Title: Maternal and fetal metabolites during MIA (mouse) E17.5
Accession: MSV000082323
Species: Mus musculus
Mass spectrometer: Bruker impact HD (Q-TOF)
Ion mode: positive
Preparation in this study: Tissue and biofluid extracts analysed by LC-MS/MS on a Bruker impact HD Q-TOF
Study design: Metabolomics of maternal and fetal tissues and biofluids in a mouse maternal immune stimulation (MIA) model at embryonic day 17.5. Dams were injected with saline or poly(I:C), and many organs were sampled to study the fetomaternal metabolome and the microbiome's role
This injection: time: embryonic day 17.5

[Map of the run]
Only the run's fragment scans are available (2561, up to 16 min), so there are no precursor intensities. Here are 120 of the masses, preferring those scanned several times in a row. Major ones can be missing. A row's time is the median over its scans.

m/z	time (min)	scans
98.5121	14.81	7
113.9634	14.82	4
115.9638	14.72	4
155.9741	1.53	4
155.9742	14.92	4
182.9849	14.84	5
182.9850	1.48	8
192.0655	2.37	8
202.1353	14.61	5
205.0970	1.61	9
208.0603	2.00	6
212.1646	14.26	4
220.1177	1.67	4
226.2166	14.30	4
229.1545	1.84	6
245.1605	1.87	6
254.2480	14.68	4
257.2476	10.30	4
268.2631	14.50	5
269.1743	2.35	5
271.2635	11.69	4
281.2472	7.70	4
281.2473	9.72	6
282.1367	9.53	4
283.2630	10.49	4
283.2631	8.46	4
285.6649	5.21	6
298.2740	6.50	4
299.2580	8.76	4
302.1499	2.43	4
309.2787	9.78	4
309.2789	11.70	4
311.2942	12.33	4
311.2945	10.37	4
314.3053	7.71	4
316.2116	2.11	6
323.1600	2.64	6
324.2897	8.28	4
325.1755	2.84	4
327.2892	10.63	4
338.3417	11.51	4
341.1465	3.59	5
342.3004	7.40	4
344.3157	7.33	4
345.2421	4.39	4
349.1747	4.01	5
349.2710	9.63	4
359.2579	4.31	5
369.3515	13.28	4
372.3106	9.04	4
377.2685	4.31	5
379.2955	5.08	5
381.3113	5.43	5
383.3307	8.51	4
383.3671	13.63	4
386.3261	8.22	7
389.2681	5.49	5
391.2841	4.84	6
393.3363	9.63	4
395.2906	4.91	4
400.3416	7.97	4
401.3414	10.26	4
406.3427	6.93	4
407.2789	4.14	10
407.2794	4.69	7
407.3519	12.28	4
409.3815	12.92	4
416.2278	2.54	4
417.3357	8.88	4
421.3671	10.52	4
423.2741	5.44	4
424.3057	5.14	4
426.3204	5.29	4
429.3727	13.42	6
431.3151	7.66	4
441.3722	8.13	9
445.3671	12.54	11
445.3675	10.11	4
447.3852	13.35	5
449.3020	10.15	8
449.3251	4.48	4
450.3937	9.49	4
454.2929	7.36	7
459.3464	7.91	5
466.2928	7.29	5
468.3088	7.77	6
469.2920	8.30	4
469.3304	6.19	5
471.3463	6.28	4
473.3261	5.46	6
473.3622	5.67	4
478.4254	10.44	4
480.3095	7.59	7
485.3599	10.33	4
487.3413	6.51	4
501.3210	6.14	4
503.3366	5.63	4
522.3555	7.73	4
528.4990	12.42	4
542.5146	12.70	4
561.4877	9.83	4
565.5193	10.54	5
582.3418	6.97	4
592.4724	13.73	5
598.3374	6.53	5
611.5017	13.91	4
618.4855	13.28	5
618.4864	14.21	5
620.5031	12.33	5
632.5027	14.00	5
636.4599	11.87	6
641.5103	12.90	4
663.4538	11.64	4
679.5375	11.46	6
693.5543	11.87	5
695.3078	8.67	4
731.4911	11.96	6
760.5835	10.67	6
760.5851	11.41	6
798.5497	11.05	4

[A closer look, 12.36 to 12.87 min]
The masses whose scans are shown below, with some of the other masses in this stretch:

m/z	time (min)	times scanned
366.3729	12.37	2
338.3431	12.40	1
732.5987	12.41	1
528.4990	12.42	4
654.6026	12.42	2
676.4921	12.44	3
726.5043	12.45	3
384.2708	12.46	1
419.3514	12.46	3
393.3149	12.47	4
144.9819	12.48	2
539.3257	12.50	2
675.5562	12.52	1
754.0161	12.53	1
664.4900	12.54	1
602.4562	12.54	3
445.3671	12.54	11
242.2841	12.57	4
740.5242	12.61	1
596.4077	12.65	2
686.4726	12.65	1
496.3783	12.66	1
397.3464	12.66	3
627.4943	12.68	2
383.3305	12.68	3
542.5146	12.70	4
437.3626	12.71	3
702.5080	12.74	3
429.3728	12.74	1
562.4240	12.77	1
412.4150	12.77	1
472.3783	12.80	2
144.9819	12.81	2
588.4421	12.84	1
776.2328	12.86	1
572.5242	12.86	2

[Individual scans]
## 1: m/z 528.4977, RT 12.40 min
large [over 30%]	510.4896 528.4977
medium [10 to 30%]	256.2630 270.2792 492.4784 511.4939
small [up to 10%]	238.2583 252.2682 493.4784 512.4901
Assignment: The ion is C32H66NO4+.

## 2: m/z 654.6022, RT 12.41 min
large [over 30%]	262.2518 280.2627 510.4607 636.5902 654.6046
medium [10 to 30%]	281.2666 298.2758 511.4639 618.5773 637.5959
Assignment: Mass differences fit H2O to 636.5902. Formula: undetermined. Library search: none.

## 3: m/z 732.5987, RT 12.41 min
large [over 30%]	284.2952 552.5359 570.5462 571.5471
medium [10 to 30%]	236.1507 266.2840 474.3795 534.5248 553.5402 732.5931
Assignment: C41H82NO9+; most likely C41H81NO9 as [M+H]+. No structure assigned. Confidence 0.97.
Peak assignments: m/z 732.5931 C41H82NO9+ precursor; m/z 570.5462 C35H72NO4+; m/z 552.5359 C35H70NO3+; m/z 534.5248 C35H68NO2+; m/z 474.3795 C26H52NO6+; m/z 284.2952 C18H38NO+; m/z 266.2840 C18H36N+

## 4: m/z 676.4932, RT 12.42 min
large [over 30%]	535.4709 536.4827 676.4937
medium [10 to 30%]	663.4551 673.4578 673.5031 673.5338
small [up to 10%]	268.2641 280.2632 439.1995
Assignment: Best ion formula, uncertain: C36H71NO8P+. A better scan would help confirm this. Confidence 0.80.
Peak assignments: m/z 676.4937 C36H71NO8P+ precursor; m/z 535.4709 C34H63O4+; m/z 280.2632 C18H34NO+; m/z 268.2641 C17H34NO+

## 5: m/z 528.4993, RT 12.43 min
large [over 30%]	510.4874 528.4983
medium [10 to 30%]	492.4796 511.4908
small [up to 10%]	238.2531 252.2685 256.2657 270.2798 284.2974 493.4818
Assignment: C32H66NO4+; most likely C32H65NO4 as [M+H]+. No structure assigned. A better scan would help confirm this. Confidence 0.80.
Peak assignments: m/z 528.4983 C32H66NO4+ precursor; m/z 510.4874 C32H64NO3+; m/z 270.2798 C17H36NO+; m/z 252.2685 C17H34N+; m/z 238.2531 C16H32N+

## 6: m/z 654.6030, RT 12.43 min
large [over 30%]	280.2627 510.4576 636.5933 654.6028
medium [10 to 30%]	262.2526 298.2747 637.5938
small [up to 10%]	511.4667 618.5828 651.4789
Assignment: C40H80NO5+; most likely C40H79NO5 as [M+H]+. No structure assigned. Confidence 0.97.
Peak assignments: m/z 654.6028 C40H80NO5+ precursor; m/z 636.5933 C40H78NO4+; m/z 618.5828 C40H76NO3+; m/z 298.2747 C18H36NO2+; m/z 280.2627 C18H34NO+; m/z 262.2526 C18H32N+

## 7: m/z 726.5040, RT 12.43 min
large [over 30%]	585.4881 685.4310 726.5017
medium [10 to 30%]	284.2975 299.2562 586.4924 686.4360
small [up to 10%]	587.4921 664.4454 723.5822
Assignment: Best ion formula, uncertain: C40H73NO8P+.

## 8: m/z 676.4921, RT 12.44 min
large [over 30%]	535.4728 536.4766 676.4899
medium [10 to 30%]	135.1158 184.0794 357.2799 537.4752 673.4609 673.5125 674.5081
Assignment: [M+H]+ of PE 31:1, C36H70NO8P (rule-based lipid annotation).
Peak assignments: m/z 676.4899 C36H71NO8P+ precursor; m/z 535.4728 C34H63O4+; m/z 135.1158 C10H15+

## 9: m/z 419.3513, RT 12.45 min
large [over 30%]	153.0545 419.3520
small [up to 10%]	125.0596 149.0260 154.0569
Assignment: Best ion formula, uncertain: C27H47O3+. This ion alone may not settle the call. Confidence 0.52.
Peak assignments: m/z 419.3520 C27H47O3+ precursor; m/z 153.0545 C8H9O3+; m/z 125.0596 C7H9O2+

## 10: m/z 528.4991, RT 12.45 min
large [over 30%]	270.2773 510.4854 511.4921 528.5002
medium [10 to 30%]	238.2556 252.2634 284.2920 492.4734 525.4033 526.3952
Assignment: The ion is C32H66NO4+.

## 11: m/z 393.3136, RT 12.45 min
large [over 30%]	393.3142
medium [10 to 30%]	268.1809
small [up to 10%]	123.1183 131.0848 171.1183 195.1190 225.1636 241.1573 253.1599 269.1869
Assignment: Best ion formula, uncertain: C28H41O+. A better scan would help confirm this.

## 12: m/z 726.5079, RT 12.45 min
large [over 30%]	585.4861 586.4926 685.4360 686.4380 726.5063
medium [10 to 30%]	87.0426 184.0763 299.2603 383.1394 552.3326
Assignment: Best ion formula, uncertain: C40H73NO8P+.

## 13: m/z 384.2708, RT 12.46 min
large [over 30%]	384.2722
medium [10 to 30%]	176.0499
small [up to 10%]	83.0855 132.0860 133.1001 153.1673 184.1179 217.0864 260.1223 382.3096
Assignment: Small ions: 83.0855 C6H11+. Formula: undetermined. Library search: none.

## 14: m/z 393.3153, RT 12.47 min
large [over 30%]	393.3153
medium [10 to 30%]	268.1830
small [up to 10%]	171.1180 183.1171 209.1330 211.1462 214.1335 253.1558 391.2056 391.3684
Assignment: Best ion formula, uncertain: C28H41O+. A better scan would help confirm this.

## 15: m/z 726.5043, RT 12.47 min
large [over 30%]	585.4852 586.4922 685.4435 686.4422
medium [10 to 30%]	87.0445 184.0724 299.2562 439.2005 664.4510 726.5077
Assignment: Best ion formula, uncertain: C40H73NO8P+.

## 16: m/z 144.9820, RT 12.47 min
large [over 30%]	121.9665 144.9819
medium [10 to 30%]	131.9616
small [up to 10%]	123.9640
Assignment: Reads as inorganic or metal-containing ion. Confidence 0.80.

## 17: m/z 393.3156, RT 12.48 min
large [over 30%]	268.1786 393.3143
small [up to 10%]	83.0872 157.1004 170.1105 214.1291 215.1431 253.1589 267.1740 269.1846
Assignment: Best ion formula, uncertain: C28H41O+. A better scan would help confirm this.

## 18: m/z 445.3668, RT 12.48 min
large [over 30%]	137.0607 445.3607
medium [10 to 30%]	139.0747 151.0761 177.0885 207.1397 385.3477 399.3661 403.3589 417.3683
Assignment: Formula: undetermined. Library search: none.

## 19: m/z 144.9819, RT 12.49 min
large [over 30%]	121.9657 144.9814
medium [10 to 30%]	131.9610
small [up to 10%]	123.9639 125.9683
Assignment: Reads as inorganic or metal-containing ion. Confidence 0.80.

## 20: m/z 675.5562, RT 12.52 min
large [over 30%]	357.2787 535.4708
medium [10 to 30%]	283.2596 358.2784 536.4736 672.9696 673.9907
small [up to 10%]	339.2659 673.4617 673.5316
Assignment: Best ion formula, uncertain: C42H75O6+. Confidence 0.87.
Peak assignments: m/z 535.4708 C34H63O4+; m/z 357.2787 C24H37O2+

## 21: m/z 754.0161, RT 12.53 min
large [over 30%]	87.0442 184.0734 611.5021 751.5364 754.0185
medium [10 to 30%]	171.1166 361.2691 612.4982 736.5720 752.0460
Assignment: Small ions: 171.1166 C13H15+, 87.0442 C4H7O2+. Formula: undetermined. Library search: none.

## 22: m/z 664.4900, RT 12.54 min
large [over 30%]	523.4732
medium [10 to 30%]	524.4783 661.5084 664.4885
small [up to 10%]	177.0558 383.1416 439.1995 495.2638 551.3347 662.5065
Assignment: PE 30:0, C35H70NO8P, [M+H]+; phosphatidylethanolamine by its class-specific fragments.
Peak assignments: m/z 664.4885 C35H71NO8P+ precursor; m/z 523.4732 C33H63O4+

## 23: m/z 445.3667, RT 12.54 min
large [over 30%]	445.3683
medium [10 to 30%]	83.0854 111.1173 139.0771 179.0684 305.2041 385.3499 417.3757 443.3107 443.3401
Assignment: Best ion formula, uncertain: C29H49O3+. A better scan would help confirm this. Much of the strong signal is not assigned to this ion.

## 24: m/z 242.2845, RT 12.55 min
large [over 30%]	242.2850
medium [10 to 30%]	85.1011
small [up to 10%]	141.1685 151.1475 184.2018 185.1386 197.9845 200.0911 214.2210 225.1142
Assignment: Best ion formula, uncertain: C16H36N+.

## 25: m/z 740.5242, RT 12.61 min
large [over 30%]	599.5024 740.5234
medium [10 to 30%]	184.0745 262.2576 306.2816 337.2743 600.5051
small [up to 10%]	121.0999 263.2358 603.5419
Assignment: The ion is C41H75NO8P+. Confidence 0.97.
Peak assignments: m/z 740.5234 C41H75NO8P+ precursor; m/z 599.5024 C39H67O4+; m/z 337.2743 C21H37O3+; m/z 263.2358 C18H31O+

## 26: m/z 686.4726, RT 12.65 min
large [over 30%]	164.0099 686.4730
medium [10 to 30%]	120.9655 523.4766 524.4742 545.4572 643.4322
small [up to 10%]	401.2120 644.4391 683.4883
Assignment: The ion is C35H70NNaO8P+. Confidence 0.99.
Peak assignments: m/z 686.4730 C35H70NNaO8P+ precursor; m/z 643.4322 C33H65NaO8P+

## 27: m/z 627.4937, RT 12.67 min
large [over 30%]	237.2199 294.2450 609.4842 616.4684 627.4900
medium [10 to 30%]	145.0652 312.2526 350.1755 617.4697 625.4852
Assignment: Mass differences fit H2O to 609.4842. Formula: undetermined. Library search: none.

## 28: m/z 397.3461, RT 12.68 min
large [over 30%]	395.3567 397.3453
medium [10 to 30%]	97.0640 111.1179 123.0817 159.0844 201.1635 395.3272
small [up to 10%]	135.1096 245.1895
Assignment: Best ion formula, uncertain: C28H45O+. A better scan would help confirm this.

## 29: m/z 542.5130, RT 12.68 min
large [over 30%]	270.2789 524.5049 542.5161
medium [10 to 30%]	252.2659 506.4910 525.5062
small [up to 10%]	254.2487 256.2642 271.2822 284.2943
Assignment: C33H68NO4+; most likely C33H67NO4 as [M+H]+. No structure assigned. Confidence 0.93. Likely class: Sphingolipids. A better scan would help confirm this.
Peak assignments: m/z 542.5161 C33H68NO4+ precursor; m/z 524.5049 C33H66NO3+; m/z 506.4910 C33H64NO2+; m/z 284.2943 C18H38NO+; m/z 270.2789 C17H36NO+; m/z 256.2642 C16H34NO+

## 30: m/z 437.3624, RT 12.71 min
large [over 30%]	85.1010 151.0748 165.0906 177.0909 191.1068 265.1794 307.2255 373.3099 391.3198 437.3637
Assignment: Best ion formula, uncertain: C27H49O4+. Confidence 0.63.
Peak assignments: m/z 437.3637 C27H49O4+ precursor; m/z 391.3198 C25H43O3+; m/z 373.3099 C25H41O2+; m/z 307.2255 C19H31O3+; m/z 265.1794 C16H25O3+; m/z 191.1068 C12H15O2+; m/z 177.0909 C11H13O2+; m/z 165.0906 C10H13O2+; m/z 151.0748 C9H11O2+; m/z 85.1010 C6H13+

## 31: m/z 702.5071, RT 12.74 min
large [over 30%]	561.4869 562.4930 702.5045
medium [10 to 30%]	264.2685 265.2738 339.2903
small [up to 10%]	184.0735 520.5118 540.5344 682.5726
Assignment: The ion is C38H73NO8P+. Confidence 0.99.
Peak assignments: m/z 702.5045 C38H73NO8P+ precursor; m/z 561.4869 C36H65O4+; m/z 540.5344 C34H70NO3+; m/z 339.2903 C21H39O3+; m/z 264.2685 C18H34N+; m/z 184.0735 C5H15NO4P+

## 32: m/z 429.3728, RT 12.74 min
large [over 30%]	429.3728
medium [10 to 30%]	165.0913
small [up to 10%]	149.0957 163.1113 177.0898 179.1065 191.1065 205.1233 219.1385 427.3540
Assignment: C29H49O2+; most likely C29H48O2 as [M+H]+. No structure assigned. Confidence 0.71. Likely class: Prenol lipids.
Peak assignments: m/z 429.3728 C29H49O2+ precursor; m/z 219.1385 C14H19O2+; m/z 191.1065 C12H15O2+; m/z 179.1065 C11H15O2+; m/z 165.0913 C10H13O2+; m/z 163.1113 C11H15O+; m/z 149.0957 C10H13O+

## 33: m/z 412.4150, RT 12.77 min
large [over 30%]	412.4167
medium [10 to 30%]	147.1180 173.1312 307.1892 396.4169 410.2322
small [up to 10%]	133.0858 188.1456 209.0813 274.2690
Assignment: Best ion formula, uncertain: C26H54NO2+.

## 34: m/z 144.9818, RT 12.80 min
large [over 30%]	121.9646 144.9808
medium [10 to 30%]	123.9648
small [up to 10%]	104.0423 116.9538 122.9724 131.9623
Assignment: Reads as inorganic or metal-containing ion. Confidence 0.80.

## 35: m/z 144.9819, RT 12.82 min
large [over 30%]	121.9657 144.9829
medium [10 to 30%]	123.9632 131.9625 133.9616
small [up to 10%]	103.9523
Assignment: Reads as inorganic or metal-containing ion. Confidence 0.80.

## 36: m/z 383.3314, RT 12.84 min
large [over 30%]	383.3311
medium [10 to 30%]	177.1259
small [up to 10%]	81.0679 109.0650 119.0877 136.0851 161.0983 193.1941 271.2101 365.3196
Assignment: Best ion formula, uncertain: C27H43O+. A better scan would help confirm this.

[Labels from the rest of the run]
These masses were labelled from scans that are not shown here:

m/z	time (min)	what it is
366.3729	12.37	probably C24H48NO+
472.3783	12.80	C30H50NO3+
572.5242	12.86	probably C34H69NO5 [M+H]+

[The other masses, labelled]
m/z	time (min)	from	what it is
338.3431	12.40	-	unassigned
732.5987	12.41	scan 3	probably C41H81NO9 [M+H]+
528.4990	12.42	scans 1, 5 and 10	probably C32H65NO4 [M+H]+
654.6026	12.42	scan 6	probably C40H79NO5 [M+H]+
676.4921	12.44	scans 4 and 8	PE 31:1, C36H70NO8P [M+H]+
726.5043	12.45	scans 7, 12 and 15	tentatively C40H73NO8P+
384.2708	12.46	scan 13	unassigned
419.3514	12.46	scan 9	tentatively C27H47O3+
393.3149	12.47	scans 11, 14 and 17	tentatively C28H41O+
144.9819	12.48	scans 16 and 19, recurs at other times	probably an inorganic or metal-containing ion (perhaps background, or a peak's tail)
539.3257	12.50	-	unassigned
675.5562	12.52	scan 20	tentatively C42H75O6+
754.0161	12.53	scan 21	unassigned
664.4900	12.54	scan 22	PE 30:0, C35H70NO8P [M+H]+
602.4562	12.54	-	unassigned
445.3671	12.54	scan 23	tentatively C29H49O3+ (the spectrum may be mixed)
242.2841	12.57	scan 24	tentatively C16H36N+
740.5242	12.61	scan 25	C41H75NO8P+
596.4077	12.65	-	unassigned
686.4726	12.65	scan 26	C35H70NNaO8P+
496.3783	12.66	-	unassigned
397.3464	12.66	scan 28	tentatively C28H45O+
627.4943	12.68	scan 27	unassigned
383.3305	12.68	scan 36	tentatively C27H43O+
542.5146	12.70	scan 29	probably C33H67NO4 [M+H]+
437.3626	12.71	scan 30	tentatively C27H49O4+
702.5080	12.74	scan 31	C38H73NO8P+
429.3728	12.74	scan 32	probably C29H48O2 [M+H]+
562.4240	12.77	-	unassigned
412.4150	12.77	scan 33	tentatively C26H54NO2+
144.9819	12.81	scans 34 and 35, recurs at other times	probably an inorganic or metal-containing ion (perhaps background, or a peak's tail)
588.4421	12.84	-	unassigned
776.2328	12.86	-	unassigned